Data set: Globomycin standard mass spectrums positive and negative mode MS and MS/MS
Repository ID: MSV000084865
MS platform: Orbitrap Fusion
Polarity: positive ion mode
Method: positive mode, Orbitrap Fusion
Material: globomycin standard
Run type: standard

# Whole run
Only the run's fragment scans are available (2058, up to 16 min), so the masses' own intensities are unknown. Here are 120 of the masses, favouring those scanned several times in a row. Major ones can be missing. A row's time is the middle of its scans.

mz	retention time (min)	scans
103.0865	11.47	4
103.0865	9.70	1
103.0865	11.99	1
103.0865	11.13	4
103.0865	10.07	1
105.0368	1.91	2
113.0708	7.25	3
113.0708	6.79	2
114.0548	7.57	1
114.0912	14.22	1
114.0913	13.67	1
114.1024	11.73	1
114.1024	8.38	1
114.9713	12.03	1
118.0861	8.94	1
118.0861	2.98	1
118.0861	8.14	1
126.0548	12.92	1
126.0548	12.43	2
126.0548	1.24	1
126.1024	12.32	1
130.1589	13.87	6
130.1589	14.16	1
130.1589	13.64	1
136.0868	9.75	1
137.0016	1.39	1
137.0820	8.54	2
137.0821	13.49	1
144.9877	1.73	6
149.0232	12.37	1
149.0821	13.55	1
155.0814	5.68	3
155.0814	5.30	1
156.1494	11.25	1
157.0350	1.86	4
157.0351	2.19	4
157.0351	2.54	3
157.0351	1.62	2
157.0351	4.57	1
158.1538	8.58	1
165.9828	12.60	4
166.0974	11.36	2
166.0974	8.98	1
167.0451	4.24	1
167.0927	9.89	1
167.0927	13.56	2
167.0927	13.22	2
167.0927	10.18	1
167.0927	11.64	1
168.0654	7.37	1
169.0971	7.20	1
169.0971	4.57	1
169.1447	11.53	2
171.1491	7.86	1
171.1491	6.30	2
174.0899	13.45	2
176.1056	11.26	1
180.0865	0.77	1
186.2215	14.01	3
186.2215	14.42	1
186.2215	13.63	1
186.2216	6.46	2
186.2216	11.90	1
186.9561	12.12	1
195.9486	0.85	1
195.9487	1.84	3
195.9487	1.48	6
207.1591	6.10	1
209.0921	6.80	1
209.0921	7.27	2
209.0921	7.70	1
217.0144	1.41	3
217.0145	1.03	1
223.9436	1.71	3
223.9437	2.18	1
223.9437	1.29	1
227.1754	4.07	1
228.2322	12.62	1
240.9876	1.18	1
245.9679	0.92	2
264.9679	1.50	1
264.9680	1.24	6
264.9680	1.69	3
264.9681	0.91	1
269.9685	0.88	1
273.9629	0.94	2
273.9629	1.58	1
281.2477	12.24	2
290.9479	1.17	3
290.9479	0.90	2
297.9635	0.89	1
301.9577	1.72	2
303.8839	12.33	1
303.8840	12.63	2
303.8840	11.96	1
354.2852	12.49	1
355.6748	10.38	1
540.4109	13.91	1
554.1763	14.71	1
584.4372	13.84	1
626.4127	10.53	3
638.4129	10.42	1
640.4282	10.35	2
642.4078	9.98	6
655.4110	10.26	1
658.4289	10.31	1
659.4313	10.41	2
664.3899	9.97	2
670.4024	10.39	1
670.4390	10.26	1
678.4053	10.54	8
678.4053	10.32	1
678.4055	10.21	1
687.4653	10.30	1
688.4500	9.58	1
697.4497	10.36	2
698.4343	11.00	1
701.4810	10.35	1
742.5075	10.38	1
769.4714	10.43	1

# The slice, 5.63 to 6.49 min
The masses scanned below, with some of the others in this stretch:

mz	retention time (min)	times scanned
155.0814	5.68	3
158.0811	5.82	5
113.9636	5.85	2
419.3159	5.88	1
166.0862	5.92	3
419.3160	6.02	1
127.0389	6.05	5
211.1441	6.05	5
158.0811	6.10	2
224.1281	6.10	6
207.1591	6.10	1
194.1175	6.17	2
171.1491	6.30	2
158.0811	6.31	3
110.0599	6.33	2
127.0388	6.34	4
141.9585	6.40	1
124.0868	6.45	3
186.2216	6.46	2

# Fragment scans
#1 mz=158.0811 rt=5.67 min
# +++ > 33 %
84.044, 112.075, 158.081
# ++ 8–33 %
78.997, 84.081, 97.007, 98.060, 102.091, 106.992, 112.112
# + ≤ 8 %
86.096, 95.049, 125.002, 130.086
Ion formula C7H12NO3+; adduct and structure open. Likely class: Carboxylic acids and derivatives.
Peaks:
  m/z 84.044 C4H6NO+
  m/z 84.081 C5H10N+
  m/z 86.096 C5H12N+
  m/z 95.049 C6H7O+
  m/z 98.060 C5H8NO+
  m/z 102.091 C5H12NO+
  m/z 112.075 C6H10NO+
  m/z 130.086 C6H12NO2+
  m/z 158.081 C7H12NO3+ (precursor)
Ranked candidates:
  2-(ethylamino)pentanedioic acid, CCNC(CCC(=O)O)C(=O)O as [M+H-H2O]+, p=10%
  1-ethyl-5-oxopyrrolidine-2-carboxylic acid, CCN1C(=O)CCC1C(=O)O as [M+H]+, p=6%
  something else, p=84%

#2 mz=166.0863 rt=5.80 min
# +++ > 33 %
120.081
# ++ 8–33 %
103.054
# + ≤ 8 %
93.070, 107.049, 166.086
[M+H]+ of C9H11NO2; probably Phenylalanine, NC(Cc1ccccc1)C(=O)O or a near isomer. Likely class: Carboxylic acids and derivatives.
Peaks:
  m/z 103.054 C8H7+
  m/z 107.049 C7H7O+
  m/z 120.081 C8H10N+
  m/z 166.086 C9H12NO2+ (precursor)
Ranked candidates for C9H11NO2 [M+H]+:
  Phenylalanine, NC(Cc1ccccc1)C(=O)O, p=47%
  something else, p=53%

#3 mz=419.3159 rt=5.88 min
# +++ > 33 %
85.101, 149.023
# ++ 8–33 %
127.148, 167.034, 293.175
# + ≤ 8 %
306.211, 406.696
Ion formula C26H43O4+; adduct and structure open. Likely class: Benzene and substituted derivatives.
Peaks:
  m/z 85.101 C6H13+
  m/z 127.148 C9H19+
  m/z 149.023 C8H5O3+
  m/z 167.034 C8H7O4+
  m/z 293.175 C17H25O4+

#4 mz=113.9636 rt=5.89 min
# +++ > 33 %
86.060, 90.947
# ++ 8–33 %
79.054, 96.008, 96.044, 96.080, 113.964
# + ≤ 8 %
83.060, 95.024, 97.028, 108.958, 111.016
No confident match or formula.

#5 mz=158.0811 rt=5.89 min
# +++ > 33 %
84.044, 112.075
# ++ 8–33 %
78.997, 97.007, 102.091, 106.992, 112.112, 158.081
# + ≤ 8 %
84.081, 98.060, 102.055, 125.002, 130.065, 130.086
Ion formula C7H12NO3+; adduct and structure open. Likely class: Carboxylic acids and derivatives.
Peaks:
  m/z 84.044 C4H6NO+
  m/z 84.081 C5H10N+
  m/z 98.060 C5H8NO+
  m/z 102.091 C5H12NO+
  m/z 112.075 C6H10NO+
  m/z 130.086 C6H12NO2+
  m/z 158.081 C7H12NO3+ (precursor)
Ranked candidates:
  2-(ethylamino)pentanedioic acid, CCNC(CCC(=O)O)C(=O)O as [M+H-H2O]+, p=10%
  1-ethyl-5-oxopyrrolidine-2-carboxylic acid, CCN1C(=O)CCC1C(=O)O as [M+H]+, p=6%
  something else, p=84%

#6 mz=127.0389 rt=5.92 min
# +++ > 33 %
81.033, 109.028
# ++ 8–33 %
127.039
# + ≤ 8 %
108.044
Ion formula C6H7O3+; adduct and structure open. Likely class: Phenols.
Peaks:
  m/z 81.033 C5H5O+
  m/z 109.028 C6H5O2+
  m/z 127.039 C6H7O3+ (precursor)

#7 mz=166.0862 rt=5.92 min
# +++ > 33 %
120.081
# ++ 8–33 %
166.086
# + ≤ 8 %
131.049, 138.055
Phenylalanine, NC(Cc1ccccc1)C(=O)O; C9H11NO2, [M+H]+. No standard was run. Likely class: Carboxylic acids and derivatives.
Peaks:
  m/z 120.081 C8H10N+ phenylalanine immonium
  m/z 138.055 C7H8NO2+
  m/z 166.086 C9H12NO2+ (precursor)
Ranked candidates for C9H11NO2 [M+H]+:
  Phenylalanine, NC(Cc1ccccc1)C(=O)O, p=92%
  something else, p=8%

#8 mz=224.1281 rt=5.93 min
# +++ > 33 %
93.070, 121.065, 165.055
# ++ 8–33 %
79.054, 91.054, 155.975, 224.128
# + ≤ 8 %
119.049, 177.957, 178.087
Ion formula C12H18NO3+; adduct and structure open.
Peaks:
  m/z 79.054 C6H7+
  m/z 91.054 C7H7+
  m/z 93.070 C7H9+
  m/z 119.049 C8H7O+
  m/z 121.065 C8H9O+
  m/z 165.055 C9H9O3+
  m/z 224.128 C12H18NO3+ (precursor)
Ranked candidates for C12H18NO3 [M]+:
  tyrosine betaine, C[N+](C)(C)C(Cc1ccc(O)cc1)C(=O)O, p=10%
  C[N+](C)(C)CC(OC(=O)O)c1ccccc1 (in silico), p=5%
  something else, p=85%

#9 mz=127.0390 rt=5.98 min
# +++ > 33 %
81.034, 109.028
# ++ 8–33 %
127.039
Ion formula C6H7O3+; adduct and structure open. Likely class: Phenols.
Peaks:
  m/z 81.034 C5H5O+
  m/z 109.028 C6H5O2+
  m/z 127.039 C6H7O3+ (precursor)

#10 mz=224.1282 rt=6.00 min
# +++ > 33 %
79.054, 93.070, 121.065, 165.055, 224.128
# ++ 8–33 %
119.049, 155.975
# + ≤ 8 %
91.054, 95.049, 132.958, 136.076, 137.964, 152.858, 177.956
Ion formula C12H18NO3+; adduct and structure open.
Peaks:
  m/z 79.054 C6H7+
  m/z 91.054 C7H7+
  m/z 93.070 C7H9+
  m/z 95.049 C6H7O+
  m/z 119.049 C8H7O+
  m/z 121.065 C8H9O+
  m/z 136.076 C8H10NO+
  m/z 165.055 C9H9O3+
  m/z 224.128 C12H18NO3+ (precursor)
Ranked candidates for C12H18NO3 [M]+:
  tyrosine betaine, C[N+](C)(C)C(Cc1ccc(O)cc1)C(=O)O, p=10%
  C[N+](C)(C)CC(OC(=O)O)c1ccccc1 (in silico), p=5%
  something else, p=85%

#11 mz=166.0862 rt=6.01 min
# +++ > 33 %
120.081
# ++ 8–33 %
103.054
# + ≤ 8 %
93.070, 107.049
[M+H]+, C9H11NO2, NC(Cc1ccccc1)C(=O)O, Phenylalanine [level 2] Isomers are not excluded. Belongs to Carboxylic acids and derivatives.
Peaks:
  m/z 93.070 C7H9+
  m/z 103.054 C8H7+
  m/z 107.049 C7H7O+
  m/z 120.081 C8H10N+

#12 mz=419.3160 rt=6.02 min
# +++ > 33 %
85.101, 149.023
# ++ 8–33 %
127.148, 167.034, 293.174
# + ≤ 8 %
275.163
Ion formula C26H43O4+; adduct and structure open. Likely class: Benzene and substituted derivatives.
Peaks:
  m/z 85.101 C6H13+
  m/z 127.148 C9H19+
  m/z 149.023 C8H5O3+
  m/z 167.034 C8H7O4+
  m/z 293.174 C17H25O4+

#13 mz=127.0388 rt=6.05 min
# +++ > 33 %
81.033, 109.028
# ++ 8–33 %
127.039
Ion formula C6H7O3+; adduct and structure open.
Peaks:
  m/z 81.033 C5H5O+
  m/z 109.028 C6H5O2+
  m/z 127.039 C6H7O3+ (precursor)

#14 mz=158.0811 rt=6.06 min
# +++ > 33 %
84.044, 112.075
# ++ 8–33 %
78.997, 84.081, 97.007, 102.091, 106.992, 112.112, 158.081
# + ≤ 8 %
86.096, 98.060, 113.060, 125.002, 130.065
Ion formula C7H12NO3+; adduct and structure open. Likely class: Carboxylic acids and derivatives.
Peaks:
  m/z 84.044 C4H6NO+
  m/z 84.081 C5H10N+
  m/z 86.096 C5H12N+
  m/z 98.060 C5H8NO+
  m/z 102.091 C5H12NO+
  m/z 112.075 C6H10NO+
  m/z 113.060 C6H9O2+
  m/z 158.081 C7H12NO3+ (precursor)
Ranked candidates:
  2-(ethylamino)pentanedioic acid, CCNC(CCC(=O)O)C(=O)O as [M+H-H2O]+, p=10%
  1-ethyl-5-oxopyrrolidine-2-carboxylic acid, CCN1C(=O)CCC1C(=O)O as [M+H]+, p=6%
  something else, p=84%

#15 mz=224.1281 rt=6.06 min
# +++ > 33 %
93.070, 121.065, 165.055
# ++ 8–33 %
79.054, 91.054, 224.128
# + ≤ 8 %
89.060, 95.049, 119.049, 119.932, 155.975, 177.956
Ion formula C12H18NO3+; adduct and structure open.
Peaks:
  m/z 79.054 C6H7+
  m/z 91.054 C7H7+
  m/z 93.070 C7H9+
  m/z 119.049 C8H7O+
  m/z 121.065 C8H9O+
  m/z 165.055 C9H9O3+
  m/z 224.128 C12H18NO3+ (precursor)
Ranked candidates for C12H18NO3 [M]+:
  tyrosine betaine, C[N+](C)(C)C(Cc1ccc(O)cc1)C(=O)O, p=10%
  C[N+](C)(C)CC(OC(=O)O)c1ccccc1 (in silico), p=5%
  something else, p=85%

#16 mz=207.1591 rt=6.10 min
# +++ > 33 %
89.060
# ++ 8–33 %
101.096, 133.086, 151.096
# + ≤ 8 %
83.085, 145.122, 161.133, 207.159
Triethylene glycol monobutyl ether, CCCCOCCOCCOCCO; C10H22O4, [M+H]+. No standard was run. Likely class: Organooxygen compounds.
Peaks:
  m/z 83.085 C6H11+
  m/z 89.060 C4H9O2+ (*CCOCCO)
  m/z 101.096 C6H13O+ (*CCOCCCC)
  m/z 133.086 C6H13O3+ (*CCOCCOCCO)
  m/z 145.122 C8H17O2+ (*CCOCCOCCCC)
  m/z 151.096 C6H15O4+ (*OCCOCCOCCO)
  m/z 207.159 C10H23O4+ (precursor)
Ranked candidates for C10H22O4 [M+H]+:
  Triethylene glycol monobutyl ether, CCCCOCCOCCOCCO, p=98%
  something else, p=2%

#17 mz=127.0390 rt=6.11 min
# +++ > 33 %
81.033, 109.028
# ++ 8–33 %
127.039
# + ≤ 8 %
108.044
Ion formula C6H7O3+; adduct and structure open. Likely class: Phenols.
Peaks:
  m/z 81.033 C5H5O+
  m/z 109.028 C6H5O2+
  m/z 127.039 C6H7O3+ (precursor)

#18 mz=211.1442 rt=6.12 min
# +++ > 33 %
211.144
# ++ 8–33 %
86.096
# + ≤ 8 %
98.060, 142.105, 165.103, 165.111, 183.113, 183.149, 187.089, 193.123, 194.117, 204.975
Ion formula C11H19N2O2+; adduct and structure open.
Peaks:
  m/z 86.096 C5H12N+
  m/z 98.060 C5H8NO+
  m/z 165.103 C9H13N2O+
  m/z 183.113 C9H15N2O2+
  m/z 183.149 C10H19N2O+
  m/z 194.117 C11H16NO2+
  m/z 211.144 C11H19N2O2+ (precursor)
Ranked candidates for C11H18N2O2 [M+H]+:
  Cyclo(proline-leucine), CC(C)CC1NC(=O)C2CCCN2C1=O, p=12%
  CCCCC1NC(=O)C2CCCN2C1=O, p=6%
  something else, p=82%

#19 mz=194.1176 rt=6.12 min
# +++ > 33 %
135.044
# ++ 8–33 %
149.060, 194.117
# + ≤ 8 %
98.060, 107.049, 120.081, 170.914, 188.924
Ion formula C11H16NO2+; adduct and structure open.
Peaks:
  m/z 98.060 C5H8NO+
  m/z 107.049 C7H7O+
  m/z 120.081 C8H10N+
  m/z 135.044 C8H7O2+
  m/z 149.060 C9H9O2+
  m/z 194.117 C11H16NO2+ (precursor)

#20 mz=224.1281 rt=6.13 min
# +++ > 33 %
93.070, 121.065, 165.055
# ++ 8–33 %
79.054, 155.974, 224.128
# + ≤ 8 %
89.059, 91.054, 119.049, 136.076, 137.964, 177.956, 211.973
Ion formula C12H18NO3+; adduct and structure open.
Peaks:
  m/z 79.054 C6H7+
  m/z 91.054 C7H7+
  m/z 93.070 C7H9+
  m/z 119.049 C8H7O+
  m/z 121.065 C8H9O+
  m/z 165.055 C9H9O3+
  m/z 224.128 C12H18NO3+ (precursor)
Ranked candidates for C12H18NO3 [M]+:
  tyrosine betaine, C[N+](C)(C)C(Cc1ccc(O)cc1)C(=O)O, p=10%
  C[N+](C)(C)CC(OC(=O)O)c1ccccc1 (in silico), p=5%
  something else, p=85%

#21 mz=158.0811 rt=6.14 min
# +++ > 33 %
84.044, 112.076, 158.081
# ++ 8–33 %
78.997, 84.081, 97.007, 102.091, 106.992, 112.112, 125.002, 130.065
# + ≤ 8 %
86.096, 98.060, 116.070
Ion formula C7H12NO3+; adduct and structure open. Likely class: Carboxylic acids and derivatives.
Peaks:
  m/z 84.044 C4H6NO+
  m/z 84.081 C5H10N+
  m/z 86.096 C5H12N+
  m/z 102.091 C5H12NO+
  m/z 112.076 C6H10NO+
  m/z 116.070 C5H10NO2+
  m/z 158.081 C7H12NO3+ (precursor)
Ranked candidates:
  2-(ethylamino)pentanedioic acid, CCNC(CCC(=O)O)C(=O)O as [M+H-H2O]+, p=10%
  1-ethyl-5-oxopyrrolidine-2-carboxylic acid, CCN1C(=O)CCC1C(=O)O as [M+H]+, p=6%
  something else, p=84%

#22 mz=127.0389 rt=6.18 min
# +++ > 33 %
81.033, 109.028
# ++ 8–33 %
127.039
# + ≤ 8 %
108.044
Ion formula C6H7O3+; adduct and structure open. Likely class: Phenols.
Peaks:
  m/z 81.033 C5H5O+
  m/z 109.028 C6H5O2+
  m/z 127.039 C6H7O3+ (precursor)

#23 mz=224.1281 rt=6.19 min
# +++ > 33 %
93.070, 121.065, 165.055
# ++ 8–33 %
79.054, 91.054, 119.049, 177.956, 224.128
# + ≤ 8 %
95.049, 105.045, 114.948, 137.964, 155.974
Ion formula C12H18NO3+; adduct and structure open.
Peaks:
  m/z 79.054 C6H7+
  m/z 91.054 C7H7+
  m/z 93.070 C7H9+
  m/z 119.049 C8H7O+
  m/z 121.065 C8H9O+
  m/z 165.055 C9H9O3+
  m/z 224.128 C12H18NO3+ (precursor)
Ranked candidates for C12H18NO3 [M]+:
  tyrosine betaine, C[N+](C)(C)C(Cc1ccc(O)cc1)C(=O)O, p=10%
  C[N+](C)(C)CC(OC(=O)O)c1ccccc1 (in silico), p=5%
  something else, p=85%

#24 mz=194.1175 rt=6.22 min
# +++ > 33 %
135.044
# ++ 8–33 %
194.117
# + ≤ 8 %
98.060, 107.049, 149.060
Ion formula C11H16NO2+; adduct and structure open.
Peaks:
  m/z 98.060 C5H8NO+
  m/z 107.049 C7H7O+
  m/z 135.044 C8H7O2+
  m/z 149.060 C9H9O2+
  m/z 194.117 C11H16NO2+ (precursor)

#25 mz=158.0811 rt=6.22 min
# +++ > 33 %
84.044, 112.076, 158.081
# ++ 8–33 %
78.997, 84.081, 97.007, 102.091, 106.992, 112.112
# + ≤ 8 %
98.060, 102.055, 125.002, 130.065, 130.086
Ion formula C7H12NO3+; adduct and structure open. Likely class: Carboxylic acids and derivatives.
Peaks:
  m/z 84.044 C4H6NO+
  m/z 84.081 C5H10N+
  m/z 98.060 C5H8NO+
  m/z 102.091 C5H12NO+
  m/z 112.076 C6H10NO+
  m/z 130.086 C6H12NO2+
  m/z 158.081 C7H12NO3+ (precursor)
Ranked candidates:
  2-(ethylamino)pentanedioic acid, CCNC(CCC(=O)O)C(=O)O as [M+H-H2O]+, p=10%
  1-ethyl-5-oxopyrrolidine-2-carboxylic acid, CCN1C(=O)CCC1C(=O)O as [M+H]+, p=6%
  something else, p=84%

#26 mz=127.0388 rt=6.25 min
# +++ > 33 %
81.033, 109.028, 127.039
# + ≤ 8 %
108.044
Ion formula C6H7O3+; adduct and structure open.
Peaks:
  m/z 81.033 C5H5O+
  m/z 109.028 C6H5O2+
  m/z 127.039 C6H7O3+ (precursor)

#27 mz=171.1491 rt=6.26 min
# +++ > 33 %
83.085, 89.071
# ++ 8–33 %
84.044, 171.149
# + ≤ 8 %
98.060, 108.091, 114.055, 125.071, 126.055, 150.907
C9H19N2O+; most likely C9H18N2O as [M+H]+. No structure assigned.
Peaks:
  m/z 83.085 C6H11+
  m/z 84.044 C4H6NO+
  m/z 89.071 C3H9N2O+
  m/z 98.060 C5H8NO+
  m/z 171.149 C9H19N2O+ (precursor)

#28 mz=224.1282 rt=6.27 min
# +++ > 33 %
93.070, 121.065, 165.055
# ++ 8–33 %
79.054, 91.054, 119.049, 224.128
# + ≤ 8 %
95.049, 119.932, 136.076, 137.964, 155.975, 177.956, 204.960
Ion formula C12H18NO3+; adduct and structure open.
Peaks:
  m/z 79.054 C6H7+
  m/z 91.054 C7H7+
  m/z 93.070 C7H9+
  m/z 119.049 C8H7O+
  m/z 121.065 C8H9O+
  m/z 136.076 C8H10NO+
  m/z 165.055 C9H9O3+
  m/z 224.128 C12H18NO3+ (precursor)
Ranked candidates for C12H18NO3 [M]+:
  tyrosine betaine, C[N+](C)(C)C(Cc1ccc(O)cc1)C(=O)O, p=10%
  C[N+](C)(C)CC(OC(=O)O)c1ccccc1 (in silico), p=5%
  something else, p=85%

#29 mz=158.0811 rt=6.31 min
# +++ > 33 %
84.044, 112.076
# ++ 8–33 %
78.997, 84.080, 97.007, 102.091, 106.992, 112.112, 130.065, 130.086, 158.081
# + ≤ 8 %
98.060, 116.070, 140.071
Ion formula C7H12NO3+; adduct and structure open. Likely class: Carboxylic acids and derivatives.
Peaks:
  m/z 84.044 C4H6NO+
  m/z 84.080 C5H10N+
  m/z 98.060 C5H8NO+
  m/z 102.091 C5H12NO+
  m/z 112.076 C6H10NO+
  m/z 116.070 C5H10NO2+
  m/z 130.086 C6H12NO2+
  m/z 140.071 C7H10NO2+
  m/z 158.081 C7H12NO3+ (precursor)
Ranked candidates:
  2-(ethylamino)pentanedioic acid, CCNC(CCC(=O)O)C(=O)O as [M+H-H2O]+, p=10%
  1-ethyl-5-oxopyrrolidine-2-carboxylic acid, CCN1C(=O)CCC1C(=O)O as [M+H]+, p=6%
  something else, p=84%

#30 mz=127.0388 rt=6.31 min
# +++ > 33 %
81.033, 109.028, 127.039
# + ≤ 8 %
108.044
Ion formula C6H7O3+; adduct and structure open. Likely class: Phenols.
Peaks:
  m/z 81.033 C5H5O+
  m/z 109.028 C6H5O2+
  m/z 127.039 C6H7O3+ (precursor)

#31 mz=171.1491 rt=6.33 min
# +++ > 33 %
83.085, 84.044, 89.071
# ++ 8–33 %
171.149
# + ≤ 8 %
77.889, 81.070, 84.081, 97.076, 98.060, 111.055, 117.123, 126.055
C9H19N2O+; most likely C9H18N2O as [M+H]+. No structure assigned.
Peaks:
  m/z 81.070 C6H9+
  m/z 83.085 C6H11+
  m/z 84.044 C4H6NO+
  m/z 84.081 C5H10N+
  m/z 89.071 C3H9N2O+
  m/z 97.076 C5H9N2+
  m/z 98.060 C5H8NO+
  m/z 171.149 C9H19N2O+ (precursor)
Ranked candidates for C9H18N2O [M+H]+:
  3-Cyclohexyl-1,1-dimethylurea, CN(C)C(=O)NC1CCCCC1, p=14%
  1-Cyclohexyl-3-ethylurea, CCNC(=O)NC1CCCCC1, p=3%
  something else, p=83%

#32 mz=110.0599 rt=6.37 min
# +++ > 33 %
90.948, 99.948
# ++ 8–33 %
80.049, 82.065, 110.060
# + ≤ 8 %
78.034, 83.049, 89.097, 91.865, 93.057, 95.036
C6H8NO+; most likely C6H7NO as [M+H]+. No structure assigned. Some main peaks are unassigned, so the spectrum may be mixed.

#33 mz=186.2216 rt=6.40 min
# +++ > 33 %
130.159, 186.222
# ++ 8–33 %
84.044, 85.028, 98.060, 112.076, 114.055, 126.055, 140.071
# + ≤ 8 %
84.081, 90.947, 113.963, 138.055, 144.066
Ion formula C12H28N+; adduct and structure open.

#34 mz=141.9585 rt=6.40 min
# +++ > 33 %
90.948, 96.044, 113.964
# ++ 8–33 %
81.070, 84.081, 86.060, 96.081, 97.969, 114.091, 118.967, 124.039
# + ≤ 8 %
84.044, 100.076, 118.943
Losses from the precursor: CO to 113.964, CO2 to 97.969.

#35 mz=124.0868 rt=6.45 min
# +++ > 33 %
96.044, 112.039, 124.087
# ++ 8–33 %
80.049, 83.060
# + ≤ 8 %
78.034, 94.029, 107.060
Ion formula probably C6H10N3+. This spectrum alone may not be enough to confirm it.

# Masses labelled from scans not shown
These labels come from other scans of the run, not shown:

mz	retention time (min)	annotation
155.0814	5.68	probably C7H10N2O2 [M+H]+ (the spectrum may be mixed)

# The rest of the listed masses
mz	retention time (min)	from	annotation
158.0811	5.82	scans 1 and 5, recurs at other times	C7H12NO3+ (perhaps background, or a peak's tail)
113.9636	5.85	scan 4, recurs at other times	unknown (perhaps background, or a peak's tail)
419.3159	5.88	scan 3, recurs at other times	C26H43O4+ (perhaps background, or a peak's tail)
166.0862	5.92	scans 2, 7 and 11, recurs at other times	likely Phenylalanine or an isomer, C9H11NO2 [M+H]+ (perhaps background, or a peak's tail)
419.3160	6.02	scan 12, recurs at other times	C26H43O4+ (perhaps background, or a peak's tail)
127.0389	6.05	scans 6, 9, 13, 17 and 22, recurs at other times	C6H7O3+ (perhaps background, or a peak's tail)
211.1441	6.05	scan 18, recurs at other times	C11H19N2O2+ (perhaps background, or a peak's tail)
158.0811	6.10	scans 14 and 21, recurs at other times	C7H12NO3+ (perhaps background, or a peak's tail)
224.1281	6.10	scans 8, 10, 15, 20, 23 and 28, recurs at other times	C12H18NO3+ (perhaps background, or a peak's tail)
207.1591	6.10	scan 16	Triethylene glycol monobutyl ether, C10H22O4 [M+H]+, usually a lab contaminant
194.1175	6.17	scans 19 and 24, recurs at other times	C11H16NO2+ (perhaps background, or a peak's tail)
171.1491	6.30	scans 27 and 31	probably C9H18N2O [M+H]+
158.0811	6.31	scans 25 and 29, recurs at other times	C7H12NO3+ (perhaps background, or a peak's tail)
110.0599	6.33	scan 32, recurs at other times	probably C6H7NO [M+H]+ (the spectrum may be mixed) (perhaps background, or a peak's tail)
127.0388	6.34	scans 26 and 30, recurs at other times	C6H7O3+ (perhaps background, or a peak's tail)
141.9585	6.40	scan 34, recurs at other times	unknown (perhaps background, or a peak's tail)
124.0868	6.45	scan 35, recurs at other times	tentatively C6H10N3+ (perhaps background, or a peak's tail)
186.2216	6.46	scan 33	probably C12H28N+